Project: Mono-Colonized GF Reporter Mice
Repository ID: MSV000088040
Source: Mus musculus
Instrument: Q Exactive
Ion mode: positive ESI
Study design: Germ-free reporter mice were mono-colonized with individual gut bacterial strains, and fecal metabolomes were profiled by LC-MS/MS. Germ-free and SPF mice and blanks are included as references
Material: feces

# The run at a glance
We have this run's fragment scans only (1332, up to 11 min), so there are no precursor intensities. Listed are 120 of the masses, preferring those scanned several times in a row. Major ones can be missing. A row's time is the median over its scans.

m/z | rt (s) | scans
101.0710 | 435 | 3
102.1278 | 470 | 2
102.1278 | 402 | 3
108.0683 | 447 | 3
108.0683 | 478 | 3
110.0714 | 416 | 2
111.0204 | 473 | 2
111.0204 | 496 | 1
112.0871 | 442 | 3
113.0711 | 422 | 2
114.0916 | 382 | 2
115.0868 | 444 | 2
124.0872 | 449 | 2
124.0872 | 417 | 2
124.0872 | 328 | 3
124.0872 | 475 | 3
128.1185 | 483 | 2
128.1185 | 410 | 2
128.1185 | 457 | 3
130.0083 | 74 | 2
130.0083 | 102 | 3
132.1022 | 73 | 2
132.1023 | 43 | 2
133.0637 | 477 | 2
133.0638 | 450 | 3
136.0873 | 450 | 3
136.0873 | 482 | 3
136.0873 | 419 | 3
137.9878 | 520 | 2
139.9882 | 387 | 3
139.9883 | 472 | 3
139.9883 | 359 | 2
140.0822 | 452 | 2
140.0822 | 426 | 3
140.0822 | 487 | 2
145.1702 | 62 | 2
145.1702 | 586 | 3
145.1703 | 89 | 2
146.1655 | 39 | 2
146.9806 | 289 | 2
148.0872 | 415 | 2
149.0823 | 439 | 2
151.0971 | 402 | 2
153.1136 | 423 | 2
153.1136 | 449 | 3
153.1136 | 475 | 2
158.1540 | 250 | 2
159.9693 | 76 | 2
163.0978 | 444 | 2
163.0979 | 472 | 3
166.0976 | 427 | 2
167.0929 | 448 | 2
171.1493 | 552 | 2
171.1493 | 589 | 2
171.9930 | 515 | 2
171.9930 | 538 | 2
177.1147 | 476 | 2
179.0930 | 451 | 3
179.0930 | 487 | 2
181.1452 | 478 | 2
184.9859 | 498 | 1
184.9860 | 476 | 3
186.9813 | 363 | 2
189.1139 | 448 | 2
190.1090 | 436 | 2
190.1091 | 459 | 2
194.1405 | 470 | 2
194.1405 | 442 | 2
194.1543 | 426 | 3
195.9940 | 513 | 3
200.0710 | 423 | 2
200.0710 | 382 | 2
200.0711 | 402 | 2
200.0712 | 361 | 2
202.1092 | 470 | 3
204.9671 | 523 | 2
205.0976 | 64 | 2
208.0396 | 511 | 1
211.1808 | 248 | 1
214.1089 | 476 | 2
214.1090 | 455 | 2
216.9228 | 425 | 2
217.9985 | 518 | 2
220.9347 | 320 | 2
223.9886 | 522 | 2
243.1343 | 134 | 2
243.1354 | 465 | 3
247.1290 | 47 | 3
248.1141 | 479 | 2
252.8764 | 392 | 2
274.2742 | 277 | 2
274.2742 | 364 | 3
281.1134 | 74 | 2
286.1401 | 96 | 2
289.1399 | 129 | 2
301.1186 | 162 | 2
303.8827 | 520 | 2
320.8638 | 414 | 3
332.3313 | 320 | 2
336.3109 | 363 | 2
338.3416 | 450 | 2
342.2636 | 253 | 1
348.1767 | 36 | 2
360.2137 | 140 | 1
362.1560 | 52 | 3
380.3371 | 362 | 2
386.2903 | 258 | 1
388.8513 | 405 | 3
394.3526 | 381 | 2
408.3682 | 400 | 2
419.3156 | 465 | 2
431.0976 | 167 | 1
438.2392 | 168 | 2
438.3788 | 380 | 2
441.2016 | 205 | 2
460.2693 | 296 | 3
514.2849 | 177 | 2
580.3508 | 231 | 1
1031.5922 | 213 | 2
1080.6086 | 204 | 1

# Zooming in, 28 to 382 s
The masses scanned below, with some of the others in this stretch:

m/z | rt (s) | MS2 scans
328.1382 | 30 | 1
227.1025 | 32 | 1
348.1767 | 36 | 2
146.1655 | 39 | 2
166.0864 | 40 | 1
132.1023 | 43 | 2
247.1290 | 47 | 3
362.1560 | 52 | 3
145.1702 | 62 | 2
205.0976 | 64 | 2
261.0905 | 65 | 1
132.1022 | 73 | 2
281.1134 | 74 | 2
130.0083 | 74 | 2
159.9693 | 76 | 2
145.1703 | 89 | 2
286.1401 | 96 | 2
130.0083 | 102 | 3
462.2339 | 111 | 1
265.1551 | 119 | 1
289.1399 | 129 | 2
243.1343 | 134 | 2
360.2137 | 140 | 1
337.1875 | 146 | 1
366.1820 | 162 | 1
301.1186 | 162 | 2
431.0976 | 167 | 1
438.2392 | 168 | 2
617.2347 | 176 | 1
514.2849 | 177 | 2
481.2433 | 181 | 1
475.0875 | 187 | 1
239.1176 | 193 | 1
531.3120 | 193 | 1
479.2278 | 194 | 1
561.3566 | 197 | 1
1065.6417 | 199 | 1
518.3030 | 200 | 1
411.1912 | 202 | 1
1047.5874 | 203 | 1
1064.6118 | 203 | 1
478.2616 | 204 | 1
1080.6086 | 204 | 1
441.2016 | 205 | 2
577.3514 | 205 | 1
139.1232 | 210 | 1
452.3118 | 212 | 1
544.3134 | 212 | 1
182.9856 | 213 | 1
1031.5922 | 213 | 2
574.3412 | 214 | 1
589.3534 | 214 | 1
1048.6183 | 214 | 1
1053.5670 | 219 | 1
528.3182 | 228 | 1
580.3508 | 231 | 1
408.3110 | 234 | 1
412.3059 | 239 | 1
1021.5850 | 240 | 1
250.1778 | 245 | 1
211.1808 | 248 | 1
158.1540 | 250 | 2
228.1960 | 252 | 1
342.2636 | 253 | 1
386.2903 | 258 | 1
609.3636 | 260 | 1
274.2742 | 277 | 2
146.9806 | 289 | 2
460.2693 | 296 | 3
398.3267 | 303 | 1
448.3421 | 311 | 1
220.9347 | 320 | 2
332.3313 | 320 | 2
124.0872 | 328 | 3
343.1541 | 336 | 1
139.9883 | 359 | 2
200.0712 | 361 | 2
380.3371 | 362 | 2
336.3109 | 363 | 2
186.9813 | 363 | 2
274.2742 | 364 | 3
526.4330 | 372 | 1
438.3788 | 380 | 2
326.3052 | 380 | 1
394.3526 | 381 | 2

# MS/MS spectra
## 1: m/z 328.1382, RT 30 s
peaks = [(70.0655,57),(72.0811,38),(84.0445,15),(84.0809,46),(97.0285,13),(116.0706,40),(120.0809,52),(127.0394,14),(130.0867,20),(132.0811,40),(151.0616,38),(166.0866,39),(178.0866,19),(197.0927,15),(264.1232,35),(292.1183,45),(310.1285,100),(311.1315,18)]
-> Tentative composition C15H22NO7+.
Peak formulas, by exact mass: 310.1285 C15H20NO6+; 292.1183 C15H18NO5+; 264.1232 C14H18NO4+; 178.0866 C10H12NO2+; 166.0866 C9H12NO2+; 132.0811 C9H10N+; 130.0867 C6H12NO2+; 127.0394 C6H7O3+; 120.0809 C8H10N+; 116.0706 C5H10NO2+; 97.0285 C5H5O2+; 84.0809 C5H10N+; 84.0445 C4H6NO+; 72.0811 C4H10N+; 70.0655 C4H8N+

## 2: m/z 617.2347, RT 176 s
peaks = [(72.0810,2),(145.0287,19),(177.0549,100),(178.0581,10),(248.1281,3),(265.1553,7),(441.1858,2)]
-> Ion formula C30H37N2O12+; adduct and structure open.
Peak formulas, by exact mass: 265.1553 C14H21N2O3+; 177.0549 C10H9O3+; 145.0287 C9H5O2+

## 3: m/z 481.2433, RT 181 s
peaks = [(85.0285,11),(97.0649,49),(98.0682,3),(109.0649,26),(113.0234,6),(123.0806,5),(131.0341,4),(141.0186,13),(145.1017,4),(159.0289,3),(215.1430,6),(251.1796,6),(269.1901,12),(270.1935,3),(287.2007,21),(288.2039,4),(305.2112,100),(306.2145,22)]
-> Likely formula C25H36O9 ([M+H]+, ion C25H37O9+).
Peak formulas, by exact mass: 305.2112 C19H29O3+; 287.2007 C19H27O2+; 269.1901 C19H25O+; 251.1796 C19H23+; 215.1430 C15H19O+; 145.1017 C11H13+; 141.0186 C6H5O4+; 131.0341 C5H7O4+; 123.0806 C8H11O+; 113.0234 C5H5O3+; 109.0649 C7H9O+; 97.0649 C6H9O+; 85.0285 C4H5O2+

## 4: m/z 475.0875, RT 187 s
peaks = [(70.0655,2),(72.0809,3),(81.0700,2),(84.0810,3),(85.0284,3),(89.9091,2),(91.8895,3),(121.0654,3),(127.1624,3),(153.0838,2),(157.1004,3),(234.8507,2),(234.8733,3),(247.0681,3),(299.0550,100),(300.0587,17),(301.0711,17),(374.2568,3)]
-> Ion formula C22H19O12+; adduct and structure open.
Peak formulas, by exact mass: 301.0711 C16H13O6+; 299.0550 C16H11O6+

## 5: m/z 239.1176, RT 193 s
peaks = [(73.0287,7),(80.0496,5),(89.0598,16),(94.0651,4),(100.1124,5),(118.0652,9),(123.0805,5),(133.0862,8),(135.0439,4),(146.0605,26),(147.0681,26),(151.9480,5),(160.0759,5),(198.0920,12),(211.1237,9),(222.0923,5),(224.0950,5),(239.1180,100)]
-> Ion formula C15H15N2O+; adduct and structure open.
Peak formulas, by exact mass: 239.1180 C15H15N2O+ (precursor); 224.0950 C14H12N2O+•; 222.0923 C15H12NO+; 211.1237 C14H15N2+; 198.0920 C13H12NO+; 160.0759 C10H10NO+; 147.0681 C9H9NO+•; 146.0605 C9H8NO+; 123.0805 C8H11O+; 118.0652 C8H8N+; 94.0651 C6H8N+; 80.0496 C5H6N+

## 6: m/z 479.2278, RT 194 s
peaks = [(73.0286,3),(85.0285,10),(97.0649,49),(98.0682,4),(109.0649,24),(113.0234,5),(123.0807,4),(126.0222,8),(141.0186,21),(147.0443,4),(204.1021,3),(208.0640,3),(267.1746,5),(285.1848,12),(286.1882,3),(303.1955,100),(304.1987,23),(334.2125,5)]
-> Likely formula C25H34O9 ([M+H]+, ion C25H35O9+). Class: Steroids and steroid derivatives.
Peak formulas, by exact mass: 303.1955 C19H27O3+; 285.1848 C19H25O2+; 267.1746 C19H23O+; 141.0186 C6H5O4+; 113.0234 C5H5O3+; 109.0649 C7H9O+; 97.0649 C6H9O+; 85.0285 C4H5O2+
Structure candidates for C25H34O9 [M+H]+, most likely first: 4-Hadg, CC12CCC3C(CCC4=C(OC5OC(C(=O)O)C(O)C(O)C5O)C(=O)CCC43C)C1CCC2=O (0.07); CC12CCC(=O)C=C1CCC1C2CCC2(C)C(OC3OC(C(=O)O)C(O)C(O)C3O)C(=O)CC12 (in silico) (0.03); other (0.90)

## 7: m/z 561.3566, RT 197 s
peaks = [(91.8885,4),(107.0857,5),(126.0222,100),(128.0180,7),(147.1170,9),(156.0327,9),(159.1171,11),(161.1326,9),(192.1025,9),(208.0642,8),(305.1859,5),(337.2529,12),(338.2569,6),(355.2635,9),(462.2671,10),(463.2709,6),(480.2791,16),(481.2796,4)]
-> Likely formula C28H49NO7S ([M+NH4]+, ion C28H53N2O7S+). Class: Steroids and steroid derivatives. A better scan would help confirm this.
Peak formulas, by exact mass: 480.2791 C26H42NO5S+; 463.2709 C23H43O7S+; 462.2671 C26H40NO4S+; 337.2529 C16H37N2O3S+; 305.1859 C17H25N2O3+; 208.0642 C7H14NO4S+; 192.1025 C11H14NO2+; 161.1326 C12H17+; 159.1171 C12H15+; 156.0327 C3H10NO4S+; 147.1170 C11H15+; 126.0222 C2H8NO3S+; 107.0857 C8H11+
Structure candidates for C28H49NO7S [M+NH4]+, most likely first: CCC1C(O)C2C3CCC(C(C)CCC(=O)NCCS(=O)(=O)O)C3(C)CC(O)C2C2(C)CCC(O)CC12 (0.15); CCOC1CC2CC(O)CCC2(C)C2CC(O)C3(C)C(C(C)CCC(=O)NCCS(=O)(=O)O)CCC3C12 (in silico) (0.04); CCOC1CCC2(C)C(C1)CC(O)C1C2CC(O)C2(C)C(C(C)CCC(=O)NCCS(=O)(=O)O)CCC12 (in silico) (0.04); other (0.77)

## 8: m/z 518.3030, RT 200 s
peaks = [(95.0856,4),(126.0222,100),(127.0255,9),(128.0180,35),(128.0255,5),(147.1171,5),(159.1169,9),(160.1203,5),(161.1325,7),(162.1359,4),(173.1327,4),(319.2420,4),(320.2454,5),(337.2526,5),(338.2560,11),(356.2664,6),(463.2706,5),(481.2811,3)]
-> Fragments with one fitting formula: 161.1325 C12H17+, 159.1169 C12H15+.

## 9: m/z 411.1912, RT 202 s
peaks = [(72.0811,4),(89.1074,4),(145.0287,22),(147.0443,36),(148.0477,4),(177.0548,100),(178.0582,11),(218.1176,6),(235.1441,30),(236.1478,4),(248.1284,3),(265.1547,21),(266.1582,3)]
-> [M+H]+ of C23H26N2O5, probably COc1cc(C=CC(=O)NCCCCNC(=O)C=Cc2ccc(O)cc2)ccc1O.
Peak formulas, by exact mass: 265.1547 C14H21N2O3+; 235.1441 C13H19N2O2+; 218.1176 C13H16NO2+; 177.0548 C10H9O3+ feruloyl acylium; 147.0443 C9H7O2+ coumaroyl acylium; 145.0287 C9H5O2+
Structure candidates for C23H26N2O5 [M+H]+, most likely first: COc1cc(C=CC(=O)NCCCCNC(=O)C=Cc2ccc(O)cc2)ccc1O (0.72); Coumaroyl feruloylputrescine, COc1cc(C=CC(=O)N(CCCCN)C(=O)C=Cc2ccc(O)cc2)ccc1O (0.04); other (0.24)

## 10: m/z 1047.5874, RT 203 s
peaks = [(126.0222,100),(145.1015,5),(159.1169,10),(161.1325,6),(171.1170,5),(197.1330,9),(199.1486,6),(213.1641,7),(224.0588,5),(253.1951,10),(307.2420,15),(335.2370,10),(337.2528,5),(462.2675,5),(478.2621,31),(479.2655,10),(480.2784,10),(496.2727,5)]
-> Fragments with one fitting formula: 161.1325 C12H17+, 159.1169 C12H15+.

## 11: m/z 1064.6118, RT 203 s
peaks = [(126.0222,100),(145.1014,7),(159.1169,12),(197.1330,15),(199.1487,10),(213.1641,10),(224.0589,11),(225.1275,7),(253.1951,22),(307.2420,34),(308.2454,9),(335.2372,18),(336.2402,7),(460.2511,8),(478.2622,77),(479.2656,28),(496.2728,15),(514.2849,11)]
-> Fragments with one fitting formula: 159.1169 C12H15+, 145.1014 C11H13+.

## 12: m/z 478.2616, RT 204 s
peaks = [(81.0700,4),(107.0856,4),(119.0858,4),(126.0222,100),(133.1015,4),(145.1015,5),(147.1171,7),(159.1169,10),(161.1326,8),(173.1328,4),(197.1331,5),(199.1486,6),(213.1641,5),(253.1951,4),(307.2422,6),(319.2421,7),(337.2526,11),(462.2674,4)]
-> Tentative composition C26H40NO5S+. Possibly formed in the source.
Peak formulas, by exact mass: 337.2526 C24H33O+; 319.2421 C24H31+; 307.2422 C23H31+; 253.1951 C19H25+; 213.1641 C16H21+; 199.1486 C15H19+; 197.1331 C15H17+; 173.1328 C13H17+; 161.1326 C12H17+; 159.1169 C12H15+; 147.1171 C11H15+; 145.1015 C11H13+; 133.1015 C10H13+; 126.0222 C2H8NO3S+; 81.0700 C6H9+

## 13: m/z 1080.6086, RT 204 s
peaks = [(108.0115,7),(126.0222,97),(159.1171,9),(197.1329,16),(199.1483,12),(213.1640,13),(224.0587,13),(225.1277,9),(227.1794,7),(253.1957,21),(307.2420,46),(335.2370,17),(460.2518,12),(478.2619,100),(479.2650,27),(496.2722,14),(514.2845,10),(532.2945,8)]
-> Tentative composition C52H94N3O16S2+. Another ion of the same compound would help confirm this.
Peak formulas, by exact mass: 253.1957 C19H25+; 227.1794 C17H23+; 224.0587 C7H14NO5S+; 213.1640 C16H21+; 199.1483 C15H19+; 197.1329 C15H17+; 159.1171 C12H15+; 126.0222 C2H8NO3S+; 108.0115 C2H6NO2S+

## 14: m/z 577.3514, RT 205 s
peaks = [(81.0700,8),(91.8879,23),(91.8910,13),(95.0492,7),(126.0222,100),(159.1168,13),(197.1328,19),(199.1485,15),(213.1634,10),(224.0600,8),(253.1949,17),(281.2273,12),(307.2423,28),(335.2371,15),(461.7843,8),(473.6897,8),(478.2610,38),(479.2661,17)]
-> Likely formula C28H49NO8S ([M+NH4]+, ion C28H53N2O8S+).
Peak formulas, by exact mass: 478.2610 C26H40NO5S+; 335.2371 C16H35N2O3S+; 281.2273 C21H29+; 253.1949 C19H25+; 224.0600 C7H14NO5S+; 213.1634 C16H21+; 199.1485 C15H19+; 197.1328 C15H17+; 159.1168 C12H15+; 126.0222 C2H8NO3S+; 95.0492 C6H7O+; 81.0700 C6H9+

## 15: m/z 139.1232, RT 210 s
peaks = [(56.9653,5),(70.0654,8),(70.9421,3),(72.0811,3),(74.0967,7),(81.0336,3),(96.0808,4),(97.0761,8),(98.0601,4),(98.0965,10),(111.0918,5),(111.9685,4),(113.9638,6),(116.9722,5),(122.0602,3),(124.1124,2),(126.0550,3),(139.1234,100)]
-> Tentative composition C8H15N2+. A better scan would help confirm this.

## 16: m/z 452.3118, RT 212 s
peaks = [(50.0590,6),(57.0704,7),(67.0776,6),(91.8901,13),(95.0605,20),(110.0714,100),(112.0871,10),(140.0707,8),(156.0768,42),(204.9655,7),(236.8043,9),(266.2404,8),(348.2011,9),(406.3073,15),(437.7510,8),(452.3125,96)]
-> Likely formula C24H41N3O5 ([M+H]+, ion C24H42N3O5+).
Peak formulas, by exact mass: 452.3125 C24H42N3O5+ (precursor); 406.3073 C23H40N3O3+; 156.0768 C6H10N3O2+; 140.0707 C7H10NO2+; 112.0871 C5H10N3+; 110.0714 C5H8N3+; 95.0605 C5H7N2+; 57.0704 C4H9+
Structure candidates for C24H41N3O5 [M+H]+, most likely first: O=C(O)CCCCCCCCCCCCCCCCC(=O)NC(Cc1cnc[nH]1)C(=O)O (in silico) (0.22); other (0.78)

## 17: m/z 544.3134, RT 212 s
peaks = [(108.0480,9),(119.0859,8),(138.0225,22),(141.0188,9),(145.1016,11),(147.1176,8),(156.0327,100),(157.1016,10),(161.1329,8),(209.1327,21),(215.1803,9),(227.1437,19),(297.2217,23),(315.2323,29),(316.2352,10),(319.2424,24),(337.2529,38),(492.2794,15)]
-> Fragments with one fitting formula: 161.1329 C12H17+, 157.1016 C12H13+, 147.1176 C11H15+, 145.1016 C11H13+, 119.0859 C9H11+.

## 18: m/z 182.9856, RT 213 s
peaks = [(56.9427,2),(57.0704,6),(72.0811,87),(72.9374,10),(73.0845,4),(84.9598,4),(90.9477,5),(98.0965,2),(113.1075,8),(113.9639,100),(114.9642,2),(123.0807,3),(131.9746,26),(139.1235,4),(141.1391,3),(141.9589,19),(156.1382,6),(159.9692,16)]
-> Likely iron adduct ion: FeC5H7N2O2+.

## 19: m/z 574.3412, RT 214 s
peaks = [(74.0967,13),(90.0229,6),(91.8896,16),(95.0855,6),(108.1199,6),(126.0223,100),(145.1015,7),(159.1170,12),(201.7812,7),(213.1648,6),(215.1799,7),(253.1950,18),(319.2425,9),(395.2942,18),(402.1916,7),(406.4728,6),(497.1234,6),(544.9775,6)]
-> Tentative composition C29H52NO8S+.
Peak formulas, by exact mass: 395.2942 C27H39O2+; 253.1950 C19H25+; 215.1799 C16H23+; 213.1648 C16H21+; 159.1170 C12H15+; 145.1015 C11H13+; 126.0223 C2H8NO3S+; 95.0855 C7H11+; 74.0967 C4H12N+

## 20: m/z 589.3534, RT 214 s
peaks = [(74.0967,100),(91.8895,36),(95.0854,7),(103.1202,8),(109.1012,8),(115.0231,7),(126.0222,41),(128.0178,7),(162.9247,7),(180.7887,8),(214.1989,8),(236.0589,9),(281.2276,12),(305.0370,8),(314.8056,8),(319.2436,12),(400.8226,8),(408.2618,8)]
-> Tentative composition C29H53N2O8S+. Another ion of the same compound would help confirm this.
Peak formulas, by exact mass: 281.2276 C21H29+; 236.0589 C8H14NO5S+; 126.0222 C2H8NO3S+; 109.1012 C8H13+; 95.0854 C7H11+; 74.0967 C4H12N+

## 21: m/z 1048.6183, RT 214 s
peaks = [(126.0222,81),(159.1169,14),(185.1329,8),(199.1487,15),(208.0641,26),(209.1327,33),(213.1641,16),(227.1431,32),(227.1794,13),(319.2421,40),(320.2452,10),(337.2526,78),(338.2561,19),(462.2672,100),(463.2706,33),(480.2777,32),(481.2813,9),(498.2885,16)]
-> [2M+NH4]+ of C26H45NO7S; probably Taurocholic acid, CC(CCC(=O)NCCS(=O)(=O)O)C1CCC2C3C(O)CC4CC(O)CCC4(C)C3CC(O)C12C or a near isomer. Class: Steroids and steroid derivatives. Another ion of the same compound would help confirm this.
Peak formulas, by exact mass: 227.1794 C17H23+; 227.1431 C16H19O+; 213.1641 C16H21+; 208.0641 C7H14NO4S+; 199.1487 C15H19+; 185.1329 C14H17+; 159.1169 C12H15+; 126.0222 C2H8NO3S+

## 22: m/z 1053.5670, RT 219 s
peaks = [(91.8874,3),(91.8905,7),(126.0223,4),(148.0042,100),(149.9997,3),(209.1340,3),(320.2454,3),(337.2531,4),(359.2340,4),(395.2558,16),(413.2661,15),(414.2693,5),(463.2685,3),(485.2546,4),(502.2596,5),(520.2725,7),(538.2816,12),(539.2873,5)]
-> Ion formula C52H90N2NaO14S2+; adduct and structure open. A better scan would help confirm this.

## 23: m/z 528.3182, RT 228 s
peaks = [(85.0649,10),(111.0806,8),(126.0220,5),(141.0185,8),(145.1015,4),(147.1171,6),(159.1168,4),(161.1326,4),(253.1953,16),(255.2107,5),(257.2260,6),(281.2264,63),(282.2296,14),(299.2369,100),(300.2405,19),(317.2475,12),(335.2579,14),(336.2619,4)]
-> Likely formula C27H42O9 ([M+NH4]+, ion C27H46NO9+).
Peak formulas, by exact mass: 335.2579 C21H35O3+; 317.2475 C21H33O2+; 299.2369 C21H31O+; 281.2264 C21H29+; 257.2260 C19H29+; 255.2107 C19H27+; 253.1953 C19H25+; 159.1168 C12H15+; 147.1171 C11H15+; 141.0185 C6H5O4+; 111.0806 C7H11O+; 85.0649 C5H9O+

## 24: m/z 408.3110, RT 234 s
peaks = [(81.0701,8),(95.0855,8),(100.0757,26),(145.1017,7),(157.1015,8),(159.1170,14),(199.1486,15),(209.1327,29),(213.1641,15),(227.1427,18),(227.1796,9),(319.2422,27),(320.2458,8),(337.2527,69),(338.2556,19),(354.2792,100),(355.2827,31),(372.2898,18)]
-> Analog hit: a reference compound | CC(CCC(=O)OCCN)C1CCC2C3C(O)CC4CC(O)CCC4(C)C3CC(O)C12C | [M+H]+ | delta -44.0262 | -C2H4O. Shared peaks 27, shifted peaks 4. Likely C24H41NO4, observed as [M+H]+. The link is tentative.
Peak formulas, by exact mass: 372.2898 C24H38NO2+; 354.2792 C24H36NO+; 337.2527 C24H33O+; 319.2422 C24H31+; 213.1641 C16H21+; 209.1327 C16H17+; 199.1486 C15H19+; 159.1170 C12H15+; 157.1015 C12H13+; 100.0757 C5H10NO+; 95.0855 C7H11+

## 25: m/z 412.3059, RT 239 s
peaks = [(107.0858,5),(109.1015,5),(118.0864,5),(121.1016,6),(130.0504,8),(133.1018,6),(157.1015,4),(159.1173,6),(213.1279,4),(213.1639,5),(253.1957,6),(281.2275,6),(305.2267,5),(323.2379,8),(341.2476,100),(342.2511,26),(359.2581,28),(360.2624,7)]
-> Ion formula C23H42NO5+; adduct and structure open. Class: Steroids and steroid derivatives.
Peak formulas, by exact mass: 359.2581 C23H35O3+; 341.2476 C23H33O2+; 323.2379 C23H31O+; 281.2275 C21H29+; 213.1639 C16H21+; 213.1279 C15H17O+; 159.1173 C12H15+; 157.1015 C12H13+; 133.1018 C10H13+; 121.1016 C9H13+; 109.1015 C8H13+; 107.0858 C8H11+

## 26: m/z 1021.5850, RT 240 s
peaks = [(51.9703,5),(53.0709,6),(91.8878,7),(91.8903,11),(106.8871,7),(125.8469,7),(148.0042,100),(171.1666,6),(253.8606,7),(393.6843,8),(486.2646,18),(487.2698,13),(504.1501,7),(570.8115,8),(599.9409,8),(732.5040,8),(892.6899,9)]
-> Ion formula C52H90N2NaO12S2+; adduct and structure open. A better scan would help confirm this.

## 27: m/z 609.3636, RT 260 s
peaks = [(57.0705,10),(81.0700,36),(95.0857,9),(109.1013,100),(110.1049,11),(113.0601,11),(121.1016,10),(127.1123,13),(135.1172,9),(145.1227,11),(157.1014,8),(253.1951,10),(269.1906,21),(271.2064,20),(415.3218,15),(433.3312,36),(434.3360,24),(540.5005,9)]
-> Ion formula C33H53O10+; adduct and structure open.
Peak formulas, by exact mass: 433.3312 C27H45O4+; 415.3218 C27H43O3+; 271.2064 C19H27O+; 269.1906 C19H25O+; 253.1951 C19H25+; 157.1014 C12H13+; 145.1227 C8H17O2+; 135.1172 C10H15+; 127.1123 C8H15O+; 121.1016 C9H13+; 113.0601 C6H9O2+; 109.1013 C8H13+; 95.0857 C7H11+; 81.0700 C6H9+; 57.0705 C4H9+

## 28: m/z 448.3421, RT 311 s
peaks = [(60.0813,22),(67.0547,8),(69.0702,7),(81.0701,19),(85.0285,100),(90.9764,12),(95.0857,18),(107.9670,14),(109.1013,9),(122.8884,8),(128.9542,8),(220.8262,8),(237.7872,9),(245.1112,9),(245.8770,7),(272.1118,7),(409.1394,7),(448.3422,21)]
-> Ion formula C27H46NO4+; adduct and structure open. A better scan would help confirm this.
Peak formulas, by exact mass: 448.3422 C27H46NO4+ (precursor); 109.1013 C8H13+; 95.0857 C7H11+; 85.0285 C4H5O2+; 81.0701 C6H9+; 69.0702 C5H9+; 67.0547 C5H7+; 60.0813 C3H10N+

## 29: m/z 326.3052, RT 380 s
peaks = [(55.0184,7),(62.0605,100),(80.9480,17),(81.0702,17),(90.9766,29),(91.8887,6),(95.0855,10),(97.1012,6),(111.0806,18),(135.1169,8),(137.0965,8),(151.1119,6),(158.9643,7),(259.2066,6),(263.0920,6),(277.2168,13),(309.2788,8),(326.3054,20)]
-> N-acylethanolamine; NAE 18:1; C20H39NO2; [M+H]+. The chain is known only by its carbons and double bonds.
Peak formulas, by exact mass: 326.3054 C20H40NO2+ (precursor); 309.2788 C20H37O2+; 151.1119 C10H15O+; 137.0965 C9H13O+; 135.1169 C10H15+; 111.0806 C7H11O+; 97.1012 C7H13+; 95.0855 C7H11+; 81.0702 C6H9+; 62.0605 C2H8NO+; 55.0184 C3H3O+

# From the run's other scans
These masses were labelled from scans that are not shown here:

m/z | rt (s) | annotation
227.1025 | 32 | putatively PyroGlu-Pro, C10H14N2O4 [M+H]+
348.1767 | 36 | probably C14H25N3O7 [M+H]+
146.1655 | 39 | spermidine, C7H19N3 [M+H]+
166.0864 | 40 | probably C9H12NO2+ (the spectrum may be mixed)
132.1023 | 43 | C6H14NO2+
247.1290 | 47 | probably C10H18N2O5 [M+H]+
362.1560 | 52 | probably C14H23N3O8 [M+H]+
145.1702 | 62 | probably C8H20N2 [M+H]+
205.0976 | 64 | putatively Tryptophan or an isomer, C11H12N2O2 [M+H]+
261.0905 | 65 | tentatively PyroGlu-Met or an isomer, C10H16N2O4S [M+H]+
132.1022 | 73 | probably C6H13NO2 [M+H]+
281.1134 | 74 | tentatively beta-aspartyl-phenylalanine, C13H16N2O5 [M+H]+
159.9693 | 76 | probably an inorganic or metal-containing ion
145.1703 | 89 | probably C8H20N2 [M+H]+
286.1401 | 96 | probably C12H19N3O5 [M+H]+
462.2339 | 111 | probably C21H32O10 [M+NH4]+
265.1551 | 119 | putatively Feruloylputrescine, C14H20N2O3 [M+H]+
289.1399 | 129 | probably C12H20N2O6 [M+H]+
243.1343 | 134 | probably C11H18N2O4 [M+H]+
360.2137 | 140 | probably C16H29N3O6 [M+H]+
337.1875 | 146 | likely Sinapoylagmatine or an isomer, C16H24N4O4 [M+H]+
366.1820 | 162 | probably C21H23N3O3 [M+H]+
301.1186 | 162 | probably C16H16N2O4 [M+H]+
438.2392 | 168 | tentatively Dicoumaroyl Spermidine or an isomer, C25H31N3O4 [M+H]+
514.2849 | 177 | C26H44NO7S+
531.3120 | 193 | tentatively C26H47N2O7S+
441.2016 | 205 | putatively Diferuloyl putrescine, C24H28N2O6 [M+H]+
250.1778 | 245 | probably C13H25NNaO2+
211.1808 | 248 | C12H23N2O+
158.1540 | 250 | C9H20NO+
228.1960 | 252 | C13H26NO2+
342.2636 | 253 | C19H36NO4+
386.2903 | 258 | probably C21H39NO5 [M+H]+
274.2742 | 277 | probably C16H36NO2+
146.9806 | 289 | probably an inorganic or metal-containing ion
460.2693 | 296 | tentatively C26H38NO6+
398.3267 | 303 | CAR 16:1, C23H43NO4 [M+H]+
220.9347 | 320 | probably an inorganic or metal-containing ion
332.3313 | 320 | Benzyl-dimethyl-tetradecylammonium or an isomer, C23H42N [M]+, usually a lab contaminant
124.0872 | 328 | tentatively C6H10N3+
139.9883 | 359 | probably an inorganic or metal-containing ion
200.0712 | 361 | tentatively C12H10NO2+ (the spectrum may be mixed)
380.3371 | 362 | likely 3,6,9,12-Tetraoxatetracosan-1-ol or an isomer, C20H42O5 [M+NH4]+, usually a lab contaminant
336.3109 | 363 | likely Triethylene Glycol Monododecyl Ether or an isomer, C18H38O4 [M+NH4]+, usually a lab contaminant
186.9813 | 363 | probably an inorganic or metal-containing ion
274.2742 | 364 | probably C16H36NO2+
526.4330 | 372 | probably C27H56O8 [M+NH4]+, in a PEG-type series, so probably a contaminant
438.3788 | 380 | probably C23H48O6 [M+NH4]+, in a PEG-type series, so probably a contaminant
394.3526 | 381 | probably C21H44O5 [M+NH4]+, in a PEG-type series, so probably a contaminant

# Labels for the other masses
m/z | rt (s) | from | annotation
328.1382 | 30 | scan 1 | tentatively C15H22NO7+
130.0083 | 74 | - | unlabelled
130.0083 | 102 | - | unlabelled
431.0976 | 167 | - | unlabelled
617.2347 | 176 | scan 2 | C30H37N2O12+
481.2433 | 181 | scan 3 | probably C25H36O9 [M+H]+
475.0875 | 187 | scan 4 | C22H19O12+
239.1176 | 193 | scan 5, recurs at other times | C15H15N2O+ (perhaps background, or a peak's tail)
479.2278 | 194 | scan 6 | probably C25H34O9 [M+H]+
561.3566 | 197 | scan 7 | probably C28H49NO7S [M+NH4]+
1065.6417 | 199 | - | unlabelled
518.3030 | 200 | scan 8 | unlabelled
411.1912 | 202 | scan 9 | likely COc1cc(C=CC(=O)NCCCCNC(=O)C=Cc2ccc(O)cc2)ccc1O, C23H26N2O5 [M+H]+
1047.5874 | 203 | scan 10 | unlabelled
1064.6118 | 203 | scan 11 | unlabelled
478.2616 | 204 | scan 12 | tentatively C26H40NO5S+
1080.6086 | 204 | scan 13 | tentatively C52H94N3O16S2+
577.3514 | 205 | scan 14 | probably C28H49NO8S [M+NH4]+
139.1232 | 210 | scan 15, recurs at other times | tentatively C8H15N2+ (perhaps background, or a peak's tail)
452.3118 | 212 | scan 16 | probably C24H41N3O5 [M+H]+
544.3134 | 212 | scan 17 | unlabelled
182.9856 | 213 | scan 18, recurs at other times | probably an iron adduct ion (perhaps background, or a peak's tail)
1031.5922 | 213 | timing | probably [2M+H]+ of the molecule that gives 1048.6183 (likely Taurocholic acid or an isomer)
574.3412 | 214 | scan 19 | tentatively C29H52NO8S+
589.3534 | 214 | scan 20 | tentatively C29H53N2O8S+
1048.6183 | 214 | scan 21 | likely Taurocholic acid or an isomer, C26H45NO7S [2M+NH4]+
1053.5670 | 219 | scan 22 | probably C52H90N2NaO14S2+
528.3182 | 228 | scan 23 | probably C27H42O9 [M+NH4]+
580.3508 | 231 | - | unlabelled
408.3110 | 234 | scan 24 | probably C24H41NO4 [M+H]+
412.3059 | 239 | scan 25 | C23H42NO5+
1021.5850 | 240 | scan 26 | probably C52H90N2NaO12S2+
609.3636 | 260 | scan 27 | C33H53O10+
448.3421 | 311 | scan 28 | probably C27H46NO4+
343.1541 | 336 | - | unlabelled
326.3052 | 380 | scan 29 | NAE 18:1, C20H39NO2 [M+H]+

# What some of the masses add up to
- At 214 s, 2 masses probably come from one molecule, likely Taurocholic acid or an isomer (C26H45NO7S): 1048.6183 [2M+NH4]+ and 1031.5922 [2M+H]+.